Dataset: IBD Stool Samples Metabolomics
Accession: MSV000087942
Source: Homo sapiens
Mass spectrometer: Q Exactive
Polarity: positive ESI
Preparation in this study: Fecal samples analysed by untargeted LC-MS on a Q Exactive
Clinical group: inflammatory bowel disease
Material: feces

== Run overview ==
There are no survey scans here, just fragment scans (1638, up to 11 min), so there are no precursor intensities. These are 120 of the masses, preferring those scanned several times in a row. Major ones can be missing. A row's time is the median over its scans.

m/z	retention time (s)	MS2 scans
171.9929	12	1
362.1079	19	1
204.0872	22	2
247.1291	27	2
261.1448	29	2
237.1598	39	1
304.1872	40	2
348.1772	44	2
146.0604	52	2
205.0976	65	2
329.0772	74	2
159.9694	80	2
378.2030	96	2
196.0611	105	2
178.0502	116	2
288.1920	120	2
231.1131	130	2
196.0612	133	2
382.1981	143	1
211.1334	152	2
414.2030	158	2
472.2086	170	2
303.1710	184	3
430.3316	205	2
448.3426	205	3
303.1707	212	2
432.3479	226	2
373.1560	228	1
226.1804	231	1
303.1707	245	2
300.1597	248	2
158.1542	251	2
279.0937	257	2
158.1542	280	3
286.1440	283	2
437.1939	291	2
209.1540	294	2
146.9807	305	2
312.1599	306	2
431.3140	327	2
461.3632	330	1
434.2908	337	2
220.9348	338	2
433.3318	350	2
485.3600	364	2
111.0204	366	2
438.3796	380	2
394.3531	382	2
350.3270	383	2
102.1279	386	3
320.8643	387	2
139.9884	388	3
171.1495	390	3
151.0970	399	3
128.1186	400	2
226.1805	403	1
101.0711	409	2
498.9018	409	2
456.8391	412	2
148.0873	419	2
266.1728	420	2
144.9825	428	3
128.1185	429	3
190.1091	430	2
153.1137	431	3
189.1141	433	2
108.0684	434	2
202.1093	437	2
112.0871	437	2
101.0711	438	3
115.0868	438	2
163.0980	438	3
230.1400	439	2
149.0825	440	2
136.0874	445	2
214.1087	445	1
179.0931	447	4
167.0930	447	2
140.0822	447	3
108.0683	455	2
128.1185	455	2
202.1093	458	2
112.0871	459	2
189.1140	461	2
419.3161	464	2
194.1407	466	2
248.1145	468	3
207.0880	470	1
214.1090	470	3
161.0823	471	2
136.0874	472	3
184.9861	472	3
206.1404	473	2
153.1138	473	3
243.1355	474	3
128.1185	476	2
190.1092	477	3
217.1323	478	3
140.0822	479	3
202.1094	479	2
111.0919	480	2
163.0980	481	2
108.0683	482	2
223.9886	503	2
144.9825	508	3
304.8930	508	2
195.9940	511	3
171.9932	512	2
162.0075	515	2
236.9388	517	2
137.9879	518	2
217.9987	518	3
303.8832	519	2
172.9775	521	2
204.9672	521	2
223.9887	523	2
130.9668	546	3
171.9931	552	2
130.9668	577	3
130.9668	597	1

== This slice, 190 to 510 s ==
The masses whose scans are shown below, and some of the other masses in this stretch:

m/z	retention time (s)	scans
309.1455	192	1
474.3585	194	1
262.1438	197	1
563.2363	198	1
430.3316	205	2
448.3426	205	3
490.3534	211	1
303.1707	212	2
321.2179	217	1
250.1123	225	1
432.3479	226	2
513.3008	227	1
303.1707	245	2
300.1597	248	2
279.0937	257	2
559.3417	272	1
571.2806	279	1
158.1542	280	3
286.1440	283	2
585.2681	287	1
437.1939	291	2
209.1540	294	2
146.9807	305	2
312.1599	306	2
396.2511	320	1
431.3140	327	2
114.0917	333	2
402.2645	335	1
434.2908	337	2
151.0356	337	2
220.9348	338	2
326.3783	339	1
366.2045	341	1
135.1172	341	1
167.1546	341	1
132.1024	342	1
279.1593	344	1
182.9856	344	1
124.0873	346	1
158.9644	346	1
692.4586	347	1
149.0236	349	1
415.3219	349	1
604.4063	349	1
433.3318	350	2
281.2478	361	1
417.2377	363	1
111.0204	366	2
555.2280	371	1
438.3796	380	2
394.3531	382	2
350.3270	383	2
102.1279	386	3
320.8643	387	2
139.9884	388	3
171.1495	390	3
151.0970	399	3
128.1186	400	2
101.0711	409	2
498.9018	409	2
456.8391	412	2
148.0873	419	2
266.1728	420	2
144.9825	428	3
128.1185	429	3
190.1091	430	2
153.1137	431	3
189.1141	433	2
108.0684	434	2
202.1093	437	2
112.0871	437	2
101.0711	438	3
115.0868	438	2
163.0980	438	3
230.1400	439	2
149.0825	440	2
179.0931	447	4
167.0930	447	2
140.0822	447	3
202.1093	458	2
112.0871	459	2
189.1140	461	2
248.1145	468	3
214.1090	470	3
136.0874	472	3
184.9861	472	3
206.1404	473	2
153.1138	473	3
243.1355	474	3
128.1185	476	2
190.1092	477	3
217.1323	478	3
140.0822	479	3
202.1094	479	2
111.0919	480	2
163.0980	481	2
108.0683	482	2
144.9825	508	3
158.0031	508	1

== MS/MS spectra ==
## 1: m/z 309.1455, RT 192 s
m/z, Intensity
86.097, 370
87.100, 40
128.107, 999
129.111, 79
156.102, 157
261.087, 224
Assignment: By mass alone: 156.102 C8H14NO2+, 128.107 C7H14NO+, 86.097 C5H12N+. Formula candidates: C15H21N2O5+ 0.34. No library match.

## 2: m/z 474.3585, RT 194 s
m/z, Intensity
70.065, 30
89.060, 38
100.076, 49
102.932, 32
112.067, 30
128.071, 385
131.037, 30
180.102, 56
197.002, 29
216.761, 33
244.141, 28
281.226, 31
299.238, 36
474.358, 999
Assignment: Ion formula probably C29H48NO4+. This scan alone may not settle the call. Estimated probability 0.86.
Peak assignments: 70.065 = C4H8N+ | 100.076 = C5H10NO+ | 128.071 = C6H10NO2+ | 180.102 = C10H14NO2+ | 281.226 = C21H29+ (C8H19NO4 lost) | 299.238 = C21H31O+ (C8H17NO3 lost) | 474.358 = C29H48NO4+ (precursor)

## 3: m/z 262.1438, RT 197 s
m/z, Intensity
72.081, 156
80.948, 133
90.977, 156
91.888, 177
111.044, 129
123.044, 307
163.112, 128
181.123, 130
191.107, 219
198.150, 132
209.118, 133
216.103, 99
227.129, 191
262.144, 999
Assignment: Ion formula probably C15H20NO3+. Estimated probability 0.75.
Ranked candidates for C15H19NO3 [M+H]+: CC(=O)N1CCC2(CCc3ccc(O)cc3O2)CC1 (0.13) | not listed (0.87)
Peak assignments: 72.081 = C4H10N+ (C11H10O3 lost) | 111.044 = C6H7O2+ (C9H13NO lost) | 123.044 = C7H7O2+ (C8H13NO lost) | 163.112 = C11H15O+ (C4H5NO2 lost) | 181.123 = C11H17O2+ (C4H3NO lost) | 191.107 = C12H15O2+ (C3H5NO lost) | 209.118 = C12H17O3+ (C3H3N lost) | 216.103 = C13H14NO2+ (C2H6O lost) | 262.144 = C15H20NO3+ (precursor)

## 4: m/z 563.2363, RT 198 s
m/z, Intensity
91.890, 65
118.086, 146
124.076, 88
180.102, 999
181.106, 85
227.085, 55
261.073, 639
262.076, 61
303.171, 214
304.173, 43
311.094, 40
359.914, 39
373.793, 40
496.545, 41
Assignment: By mass alone: 124.076 C7H10NO+, 118.086 C5H12NO2+. Formula: undetermined. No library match.

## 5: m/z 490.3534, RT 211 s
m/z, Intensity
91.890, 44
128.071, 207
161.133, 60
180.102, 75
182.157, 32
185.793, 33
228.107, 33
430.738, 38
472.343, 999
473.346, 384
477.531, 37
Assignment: Ion formula probably C29H48NO5+. This scan alone may not settle the call. Estimated probability 0.78.
Peak assignments: 128.071 = C6H10NO2+ | 161.133 = C12H17+ | 180.102 = C10H14NO2+ | 472.343 = C29H46NO4+ (H2O lost)

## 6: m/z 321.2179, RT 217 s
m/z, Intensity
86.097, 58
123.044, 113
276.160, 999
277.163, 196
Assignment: Ion formula probably C18H29N2O3+. Estimated probability 0.60.
Peak assignments: 86.097 = C5H12N+ | 123.044 = C7H7O2+ (C11H22N2O lost) | 276.160 = C16H22NO3+ (C2H7N lost)

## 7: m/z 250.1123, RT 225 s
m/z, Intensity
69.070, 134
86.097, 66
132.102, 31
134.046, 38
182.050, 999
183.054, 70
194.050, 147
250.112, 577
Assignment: [M+H]+ of C11H15N5S; best candidate, uncertain: N-(3-methylbut-2-enyl)-2-methylsulfanyl-7H-purin-6-amine, CSc1nc(NCC=C(C)C)c2[nH]cnc2n1. Estimated probability 0.61.
Ranked candidates for C11H15N5S [M+H]+: N-(3-methylbut-2-enyl)-2-methylsulfanyl-7H-purin-6-amine, CSc1nc(NCC=C(C)C)c2[nH]cnc2n1 (0.61) | not listed (0.39)
Peak assignments: 69.070 = C5H9+ (C6H7N5S lost) | 86.097 = C5H12N+ (C6H4N4S lost) | 182.050 = C6H8N5S+ (C5H8 lost) | 194.050 = C7H8N5S+ (C4H8 lost) | 250.112 = C11H16N5S+ (precursor)

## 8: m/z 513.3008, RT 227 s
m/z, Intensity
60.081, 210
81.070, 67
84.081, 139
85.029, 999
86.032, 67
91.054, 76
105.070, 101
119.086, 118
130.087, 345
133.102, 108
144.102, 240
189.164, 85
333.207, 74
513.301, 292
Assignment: By mass alone: 144.102 C7H14NO2+, 133.102 C10H13+, 130.087 C6H12NO2+, 119.086 C9H11+, 105.070 C8H9+, 91.054 C7H7+, 85.029 C4H5O2+, 84.081 C5H10N+, 81.070 C6H9+, 60.081 C3H10N+. Formula candidates: C26H45N2O6S+ 0.14. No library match.

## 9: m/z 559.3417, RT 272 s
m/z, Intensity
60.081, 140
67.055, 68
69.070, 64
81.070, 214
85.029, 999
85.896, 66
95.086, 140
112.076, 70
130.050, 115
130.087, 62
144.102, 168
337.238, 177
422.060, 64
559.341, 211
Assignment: By mass alone: 144.102 C7H14NO2+, 130.087 C6H12NO2+, 130.050 C5H8NO3+, 112.076 C6H10NO+, 95.086 C7H11+, 85.029 C4H5O2+, 81.070 C6H9+, 69.070 C5H9+, 67.055 C5H7+, 60.081 C3H10N+. Formula: undetermined. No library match.

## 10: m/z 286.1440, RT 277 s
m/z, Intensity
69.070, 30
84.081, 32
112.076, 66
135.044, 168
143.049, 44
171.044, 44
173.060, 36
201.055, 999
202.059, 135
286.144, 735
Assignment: Neutral formula C17H19NO3 ([M+H]+); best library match Piperine, SMILES O=C(C=CC=Cc1ccc2c(c1)OCO2)N1CCCCC1.
Peak assignments: 84.081 = C5H10N+ tetrahydropyridinium (piperidine type) | 112.076 = C6H10NO+ from *C(=O)N1CCCCC1 | 135.044 = C8H7O2+ (C9H13NO lost) | 143.049 = C10H7O+ (C7H13NO2 lost) | 171.044 = C11H7O2+ (C6H13NO lost) | 173.060 = C11H9O2+ from *C=CC=Cc1ccc2c(c1)OCO2 | 201.055 = C12H9O3+ from *C(=O)C=CC=Cc1ccc2c(c1)OCO2 | 286.144 = C17H20NO3+ (precursor)

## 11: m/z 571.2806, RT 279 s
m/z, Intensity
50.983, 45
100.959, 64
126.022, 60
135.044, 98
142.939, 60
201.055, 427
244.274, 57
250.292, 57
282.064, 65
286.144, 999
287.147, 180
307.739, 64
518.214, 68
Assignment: Elutes with scan 10, and together they fit one molecule, C17H19NO3, as [M+H]+ there and [2M+H]+ here. Likely Piperine, O=C(C=CC=Cc1ccc2c(c1)OCO2)N1CCCCC1 (C17H19NO3, [2M+H]+). Another ion of the same compound would help confirm this. Estimated probability 0.74.
Peak assignments: 135.044 = C8H7O2+ | 201.055 = C12H9O3+ from *C(=O)C=CC=Cc1ccc2c(c1)OCO2 | 286.144 = C17H20NO3+

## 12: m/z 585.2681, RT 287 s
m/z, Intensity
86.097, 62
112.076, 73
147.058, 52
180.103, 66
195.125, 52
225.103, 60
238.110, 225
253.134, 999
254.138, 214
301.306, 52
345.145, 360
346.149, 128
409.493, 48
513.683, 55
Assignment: C33H37N4O6+; most likely C33H36N4O6 as [M+H]+. No structure assigned. Estimated probability 0.89.
Ranked candidates for C33H36N4O6 [M+H]+: C=CC1=C(C)C(=Cc2[nH]c(Cc3[nH]c(C=C4NC(=O)C(C)=C4CCC(=O)O)c(CCC(=O)O)c3C)c(C)c2C=C)NC1=O (0.14) | C=CC1=C(C)C(=O)NC1=Cc1[nH]c(Cc2[nH]c(C=C3NC(=O)C(C)=C3CCC(=O)O)c(CCC(=O)O)c2C)c(C=C)c1C (0.07) | C=C=c1c(C)c(O)[nH]c1=Cc1[nH]c(Cc2[nH]c(C=c3[nH]c(O)c(C)c3=CCC(=O)O)c(CCC(=O)O)c2C)c(C)c1C=C (0.04) | not listed (0.75)
Peak assignments: 86.097 = C5H12N+ | 112.076 = C6H10NO+ | 180.103 = C10H14NO2+ | 195.125 = C9H15N4O+ | 225.103 = C14H13N2O+ | 238.110 = C15H14N2O+• | 253.134 = C16H17N2O+ | 345.145 = C18H21N2O5+

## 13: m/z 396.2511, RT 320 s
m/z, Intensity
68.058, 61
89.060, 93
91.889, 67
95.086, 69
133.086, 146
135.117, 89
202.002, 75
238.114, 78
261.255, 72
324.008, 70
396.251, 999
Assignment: The ion is C23H35NNaO3+. Another ion of the same compound would help confirm this.

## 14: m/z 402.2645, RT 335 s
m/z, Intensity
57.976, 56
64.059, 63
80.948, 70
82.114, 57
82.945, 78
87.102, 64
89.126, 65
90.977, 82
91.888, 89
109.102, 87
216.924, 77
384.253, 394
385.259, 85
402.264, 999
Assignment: C24H36NO4+; most likely C24H35NO4 as [M+H]+. No structure assigned.

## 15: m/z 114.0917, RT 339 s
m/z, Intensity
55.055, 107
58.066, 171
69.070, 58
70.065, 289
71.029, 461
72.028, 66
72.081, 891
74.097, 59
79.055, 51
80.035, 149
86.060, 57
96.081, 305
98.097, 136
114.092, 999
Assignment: C6H12NO+; most likely C6H11NO as [M+H]+. No structure assigned. Estimated probability 0.87.
Ranked candidates for C6H11NO [M+H]+: 3-iminohexan-2-one, CCCC(=N)C(C)=O (0.08) | 2-Acetylpyrrolidine, CC(=O)C1CCCN1 (0.05) | 5-iminohexan-2-one, CC(=N)CCC(C)=O (0.03) | not listed (0.84)
Peak assignments: 55.055 = C4H7+ (C2H5NO lost) | 58.066 = C3H8N+ (C3H4O lost) | 69.070 = C5H9+ (CH3NO lost) | 70.065 = C4H8N+ (C2H4O lost) | 72.081 = C4H10N+ (C2H2O lost) | 79.055 = C6H7+ (H2O + NH3 lost) | 86.060 = C4H8NO+ (C2H4 lost) | 96.081 = C6H10N+ (H2O lost) | 114.092 = C6H12NO+ (precursor)

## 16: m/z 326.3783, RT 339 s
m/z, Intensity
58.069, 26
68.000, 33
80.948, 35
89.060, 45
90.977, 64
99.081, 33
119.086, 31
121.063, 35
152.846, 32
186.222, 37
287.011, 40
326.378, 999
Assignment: Ion formula probably C22H48N+.

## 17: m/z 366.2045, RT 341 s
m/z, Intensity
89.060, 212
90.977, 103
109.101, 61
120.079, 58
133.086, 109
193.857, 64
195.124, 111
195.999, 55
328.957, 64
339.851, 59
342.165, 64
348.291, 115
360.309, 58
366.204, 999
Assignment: The ion is C21H29NNaO3+. Another ion of the same compound would help confirm this.

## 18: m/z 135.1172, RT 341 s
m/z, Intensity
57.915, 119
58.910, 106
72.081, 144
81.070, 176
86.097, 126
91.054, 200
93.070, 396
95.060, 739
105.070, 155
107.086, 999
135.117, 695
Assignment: Neutral losses: C2H4 to 107.086, C3H6 to 93.070. By mass alone: 107.086 C8H11+, 105.070 C8H9+, 93.070 C7H9+, 91.054 C7H7+, 81.070 C6H9+. Formula: undetermined. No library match.

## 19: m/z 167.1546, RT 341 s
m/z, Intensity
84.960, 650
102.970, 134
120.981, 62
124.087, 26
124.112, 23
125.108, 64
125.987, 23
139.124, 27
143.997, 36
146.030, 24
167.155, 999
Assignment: Ion formula probably C10H19N2+. This spectrum alone may not be enough to confirm it.

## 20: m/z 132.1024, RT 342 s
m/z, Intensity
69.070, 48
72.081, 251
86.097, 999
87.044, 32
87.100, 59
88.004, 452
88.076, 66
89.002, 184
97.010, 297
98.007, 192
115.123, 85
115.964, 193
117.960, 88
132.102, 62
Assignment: C6H14NO2+; most likely C6H13NO2 as [M+H]+. No structure assigned. Some main peaks are unassigned, so the spectrum may be mixed.

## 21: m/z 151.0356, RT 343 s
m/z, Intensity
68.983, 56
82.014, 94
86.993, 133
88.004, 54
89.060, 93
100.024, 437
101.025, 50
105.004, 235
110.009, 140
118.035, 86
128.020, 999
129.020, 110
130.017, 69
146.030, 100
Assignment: Reads as magnesium adduct ion (MgC5H7N2O2+). Estimated probability 0.79.

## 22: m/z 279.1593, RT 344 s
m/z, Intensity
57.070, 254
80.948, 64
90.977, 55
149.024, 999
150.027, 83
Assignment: Formula candidates: C16H23O4+ 0.68. The first would be C16H22O4 as [M+H]+. Under C16H23O4+: assigned ions: 149.024 C8H5O3+, 57.070 C4H9+. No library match.

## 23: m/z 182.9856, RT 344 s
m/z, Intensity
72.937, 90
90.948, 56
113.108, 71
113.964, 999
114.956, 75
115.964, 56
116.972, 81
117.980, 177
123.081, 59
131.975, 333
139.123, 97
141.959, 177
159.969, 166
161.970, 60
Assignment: Reads as inorganic or metal-containing ion. Estimated probability 0.80.

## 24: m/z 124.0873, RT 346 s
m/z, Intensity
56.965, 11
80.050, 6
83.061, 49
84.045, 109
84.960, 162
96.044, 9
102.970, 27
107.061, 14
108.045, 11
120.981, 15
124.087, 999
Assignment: Ion formula probably C6H10N3+. This spectrum alone may not be enough to confirm it.

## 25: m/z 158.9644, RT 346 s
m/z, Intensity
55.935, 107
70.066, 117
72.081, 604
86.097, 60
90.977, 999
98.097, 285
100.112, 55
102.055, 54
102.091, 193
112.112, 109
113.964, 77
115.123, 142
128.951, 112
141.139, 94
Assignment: Formula: undetermined. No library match.

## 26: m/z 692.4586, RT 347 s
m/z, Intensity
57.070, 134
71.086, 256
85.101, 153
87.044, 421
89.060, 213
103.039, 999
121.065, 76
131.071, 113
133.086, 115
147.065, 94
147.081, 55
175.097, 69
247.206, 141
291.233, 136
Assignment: [M+NH4]+ of C35H62O12; a weak lead is CCCCCCCCCc1ccc(OCCOCCOCCOCCOCCOCCOCCOCCOCCOCC(=O)O)cc1 or something close to it. Estimated probability 0.53.
Ranked candidates for C35H62O12 [M+NH4]+: CCCCCCCCCc1ccc(OCCOCCOCCOCCOCCOCCOCCOCCOCCOCC(=O)O)cc1 (0.42) | CCC(C)CCC(CC)c1ccc(OCCOCCOCCOCCOCCOCCOCCOCCOCCOCC(=O)O)cc1 (0.06) | not listed (0.52)
Peak assignments: 57.070 = C4H9+ | 71.086 = C5H11+ | 85.101 = C6H13+ | 87.044 = C4H7O2+ | 89.060 = C4H9O2+ | 103.039 = C4H7O3+ | 121.065 = C8H9O+ | 131.071 = C6H11O3+ | 133.086 = C6H13O3+ | 147.065 = C6H11O4+ | 147.081 = C10H11O+ | 175.097 = C8H15O4+ | 247.206 = C17H27O+ | 291.233 = C19H31O2+

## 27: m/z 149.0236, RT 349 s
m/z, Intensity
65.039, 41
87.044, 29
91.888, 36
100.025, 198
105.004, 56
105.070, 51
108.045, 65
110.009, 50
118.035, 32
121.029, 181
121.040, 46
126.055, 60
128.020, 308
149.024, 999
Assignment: The ion is C8H5O3+. This scan alone may not settle the call.

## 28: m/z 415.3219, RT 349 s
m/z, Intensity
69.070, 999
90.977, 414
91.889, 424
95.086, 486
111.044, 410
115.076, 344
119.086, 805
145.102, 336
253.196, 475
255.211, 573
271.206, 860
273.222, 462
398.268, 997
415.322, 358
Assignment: [M+H]+ of C27H42O3; best candidate, uncertain: Smilagenone, CC1CCC2(OC1)OC1CC3C4CCC5CC(=O)CCC5(C)C4CCC3(C)C1C2C. Estimated probability 0.53.
Ranked candidates: Smilagenone, CC1CCC2(OC1)OC1CC3C4CCC5CC(=O)CCC5(C)C4CCC3(C)C1C2C as [M+H]+ (0.53) | Gitogenin, CC1CCC2(OC1)OC1CC3C4CCC5CC(O)C(O)CC5(C)C4CCC3(C)C1C2C as [M+H-H2O]+ (0.04) | not listed (0.43)
Peak assignments: 69.070 = C5H9+ | 95.086 = C7H11+ | 111.044 = C6H7O2+ | 115.076 = C6H11O2+ | 119.086 = C9H11+ | 145.102 = C11H13+ | 253.196 = C19H25+ (C8H18O3 lost) | 255.211 = C19H27+ (C8H16O3 lost) | 271.206 = C19H27O+ (C8H16O2 lost) | 273.222 = C19H29O+ (C8H14O2 lost) | 415.322 = C27H43O3+ (precursor)

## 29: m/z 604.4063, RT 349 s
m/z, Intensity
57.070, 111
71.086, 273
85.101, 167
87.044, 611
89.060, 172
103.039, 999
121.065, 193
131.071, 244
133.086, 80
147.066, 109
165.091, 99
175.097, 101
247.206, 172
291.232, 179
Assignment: [M+NH4]+ of C31H54O10; a weak lead is CCCCCCCCCc1ccc(OCCOCCOCCOCCOCCOCCOCCOCC(=O)O)cc1 or something close to it. Estimated probability 0.52. Class: Phenol ethers.
Ranked candidates for C31H54O10 [M+NH4]+: CCCCCCCCCc1ccc(OCCOCCOCCOCCOCCOCCOCCOCC(=O)O)cc1 (0.39) | CCC(C)CCC(CC)c1ccc(OCCOCCOCCOCCOCCOCCOCCOCC(=O)O)cc1 (0.05) | CCCCCCC(C)(C)c1ccc(OCCOCCOCCOCCOCCOCCOCCOCC(=O)O)cc1 (in silico) (0.03) | not listed (0.53)
Peak assignments: 57.070 = C4H9+ | 71.086 = C5H11+ | 85.101 = C6H13+ | 87.044 = C4H7O2+ | 89.060 = C4H9O2+ | 103.039 = C4H7O3+ | 121.065 = C8H9O+ | 131.071 = C6H11O3+ | 133.086 = C6H13O3+ | 147.066 = C6H11O4+ | 165.091 = C10H13O2+ | 175.097 = C8H15O4+ | 247.206 = C17H27O+ | 291.232 = C19H31O2+

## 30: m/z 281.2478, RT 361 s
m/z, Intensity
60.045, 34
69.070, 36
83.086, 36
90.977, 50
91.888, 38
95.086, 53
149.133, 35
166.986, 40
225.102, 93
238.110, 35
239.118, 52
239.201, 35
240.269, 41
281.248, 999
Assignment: Ion formula probably C18H33O2+.

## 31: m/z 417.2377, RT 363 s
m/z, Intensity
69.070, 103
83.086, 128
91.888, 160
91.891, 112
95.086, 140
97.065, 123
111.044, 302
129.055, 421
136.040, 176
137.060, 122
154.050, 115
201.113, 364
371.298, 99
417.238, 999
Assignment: Ion formula probably C19H39NaO6P+. Another ion of the same compound would help confirm this.

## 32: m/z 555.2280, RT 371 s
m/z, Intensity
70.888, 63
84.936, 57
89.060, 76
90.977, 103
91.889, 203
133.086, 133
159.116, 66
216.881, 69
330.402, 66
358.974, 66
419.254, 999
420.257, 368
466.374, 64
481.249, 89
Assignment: By mass alone: 133.086 C6H13O3+, 89.060 C4H9O2+. Formula: undetermined. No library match.

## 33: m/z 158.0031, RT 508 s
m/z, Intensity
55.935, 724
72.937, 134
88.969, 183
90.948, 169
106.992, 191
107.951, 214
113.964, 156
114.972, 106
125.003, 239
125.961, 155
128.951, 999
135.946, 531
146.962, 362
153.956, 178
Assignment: Reads as inorganic or metal-containing ion. Estimated probability 0.80.

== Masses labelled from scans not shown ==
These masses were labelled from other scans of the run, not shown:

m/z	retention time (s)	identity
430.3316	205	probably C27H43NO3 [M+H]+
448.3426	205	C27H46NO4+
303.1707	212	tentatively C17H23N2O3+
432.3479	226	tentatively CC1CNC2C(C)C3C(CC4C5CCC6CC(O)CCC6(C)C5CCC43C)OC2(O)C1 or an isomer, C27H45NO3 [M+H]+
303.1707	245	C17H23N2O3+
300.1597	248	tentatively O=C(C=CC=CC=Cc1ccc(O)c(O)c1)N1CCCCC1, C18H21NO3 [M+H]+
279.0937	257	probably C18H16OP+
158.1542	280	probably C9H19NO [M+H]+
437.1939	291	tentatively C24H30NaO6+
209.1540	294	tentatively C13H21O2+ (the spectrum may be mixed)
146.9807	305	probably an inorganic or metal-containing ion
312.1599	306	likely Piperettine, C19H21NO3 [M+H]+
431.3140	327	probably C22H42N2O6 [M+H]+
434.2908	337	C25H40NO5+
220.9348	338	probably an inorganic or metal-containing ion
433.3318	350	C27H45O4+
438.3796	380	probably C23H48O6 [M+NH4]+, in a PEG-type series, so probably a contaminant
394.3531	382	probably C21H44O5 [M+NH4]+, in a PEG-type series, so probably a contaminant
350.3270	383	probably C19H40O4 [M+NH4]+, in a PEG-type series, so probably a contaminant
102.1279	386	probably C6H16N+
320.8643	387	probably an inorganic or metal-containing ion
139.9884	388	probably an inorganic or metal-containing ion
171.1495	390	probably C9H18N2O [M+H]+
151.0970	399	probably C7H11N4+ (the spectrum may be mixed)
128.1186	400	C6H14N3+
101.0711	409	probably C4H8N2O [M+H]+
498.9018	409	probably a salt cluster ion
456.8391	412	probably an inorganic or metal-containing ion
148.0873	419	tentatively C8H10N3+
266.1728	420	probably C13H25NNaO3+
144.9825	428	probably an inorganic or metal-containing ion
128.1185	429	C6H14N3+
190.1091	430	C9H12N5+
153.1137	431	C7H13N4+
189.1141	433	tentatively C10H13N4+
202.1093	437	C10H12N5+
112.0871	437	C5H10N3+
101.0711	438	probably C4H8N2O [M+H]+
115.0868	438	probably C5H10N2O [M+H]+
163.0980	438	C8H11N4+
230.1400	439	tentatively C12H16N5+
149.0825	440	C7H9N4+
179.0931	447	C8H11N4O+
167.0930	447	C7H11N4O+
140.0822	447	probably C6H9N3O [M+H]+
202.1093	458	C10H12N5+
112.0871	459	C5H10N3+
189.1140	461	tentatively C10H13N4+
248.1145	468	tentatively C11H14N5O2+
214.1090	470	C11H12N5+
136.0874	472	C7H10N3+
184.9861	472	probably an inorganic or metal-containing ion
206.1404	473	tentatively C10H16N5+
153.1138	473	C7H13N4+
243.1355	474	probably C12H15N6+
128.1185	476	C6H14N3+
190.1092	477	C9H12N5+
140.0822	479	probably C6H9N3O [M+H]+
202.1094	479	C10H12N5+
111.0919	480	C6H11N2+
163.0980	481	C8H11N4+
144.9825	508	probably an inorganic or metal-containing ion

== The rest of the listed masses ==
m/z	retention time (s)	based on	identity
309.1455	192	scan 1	unknown
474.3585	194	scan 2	tentatively C29H48NO4+
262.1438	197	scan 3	tentatively C15H20NO3+
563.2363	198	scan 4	unknown
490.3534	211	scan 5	tentatively C29H48NO5+
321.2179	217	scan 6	tentatively C18H29N2O3+
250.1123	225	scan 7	tentatively N-(3-methylbut-2-enyl)-2-methylsulfanyl-7H-purin-6-amine, C11H15N5S [M+H]+
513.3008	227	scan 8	unknown
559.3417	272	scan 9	unknown
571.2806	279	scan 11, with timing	probably [2M+H]+ of the molecule that gives 286.1440 (putatively Piperine)
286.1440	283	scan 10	putatively Piperine, C17H19NO3 [M+H]+
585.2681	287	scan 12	probably C33H36N4O6 [M+H]+
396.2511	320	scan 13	probably C23H35NNaO3+
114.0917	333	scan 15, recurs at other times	probably C6H11NO [M+H]+ (perhaps background, or a peak's tail)
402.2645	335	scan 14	probably C24H35NO4 [M+H]+
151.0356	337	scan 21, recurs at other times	probably a magnesium adduct ion (perhaps background, or a peak's tail)
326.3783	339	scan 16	tentatively C22H48N+
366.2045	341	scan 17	probably C21H29NNaO3+
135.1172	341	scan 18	unknown
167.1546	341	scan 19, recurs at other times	tentatively C10H19N2+ (perhaps background, or a peak's tail)
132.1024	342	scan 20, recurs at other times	probably C6H13NO2 [M+H]+ (the spectrum may be mixed) (perhaps background, or a peak's tail)
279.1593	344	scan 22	unknown
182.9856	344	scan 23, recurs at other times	probably an inorganic or metal-containing ion (perhaps background, or a peak's tail)
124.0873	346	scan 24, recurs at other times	tentatively C6H10N3+ (perhaps background, or a peak's tail)
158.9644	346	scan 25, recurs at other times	unknown (perhaps background, or a peak's tail)
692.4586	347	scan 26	tentatively CCCCCCCCCc1ccc(OCCOCCOCCOCCOCCOCCOCCOCCOCCOCC(=O)O)cc1 or an isomer, C35H62O12 [M+NH4]+, usually a lab contaminant
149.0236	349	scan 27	probably C8H5O3+
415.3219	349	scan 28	tentatively Smilagenone, C27H42O3 [M+H]+
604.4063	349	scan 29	tentatively CCCCCCCCCc1ccc(OCCOCCOCCOCCOCCOCCOCCOCC(=O)O)cc1 or an isomer, C31H54O10 [M+NH4]+, usually a lab contaminant
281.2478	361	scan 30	tentatively C18H33O2+
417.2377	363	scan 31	tentatively C19H39NaO6P+
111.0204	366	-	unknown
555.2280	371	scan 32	unknown
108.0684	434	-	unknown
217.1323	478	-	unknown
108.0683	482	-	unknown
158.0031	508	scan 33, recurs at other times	probably an inorganic or metal-containing ion (perhaps background, or a peak's tail)

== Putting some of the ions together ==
- At 283 s, 2 masses probably come from one molecule, putatively Piperine (C17H19NO3): 286.1440 [M+H]+ and 571.2806 [2M+H]+.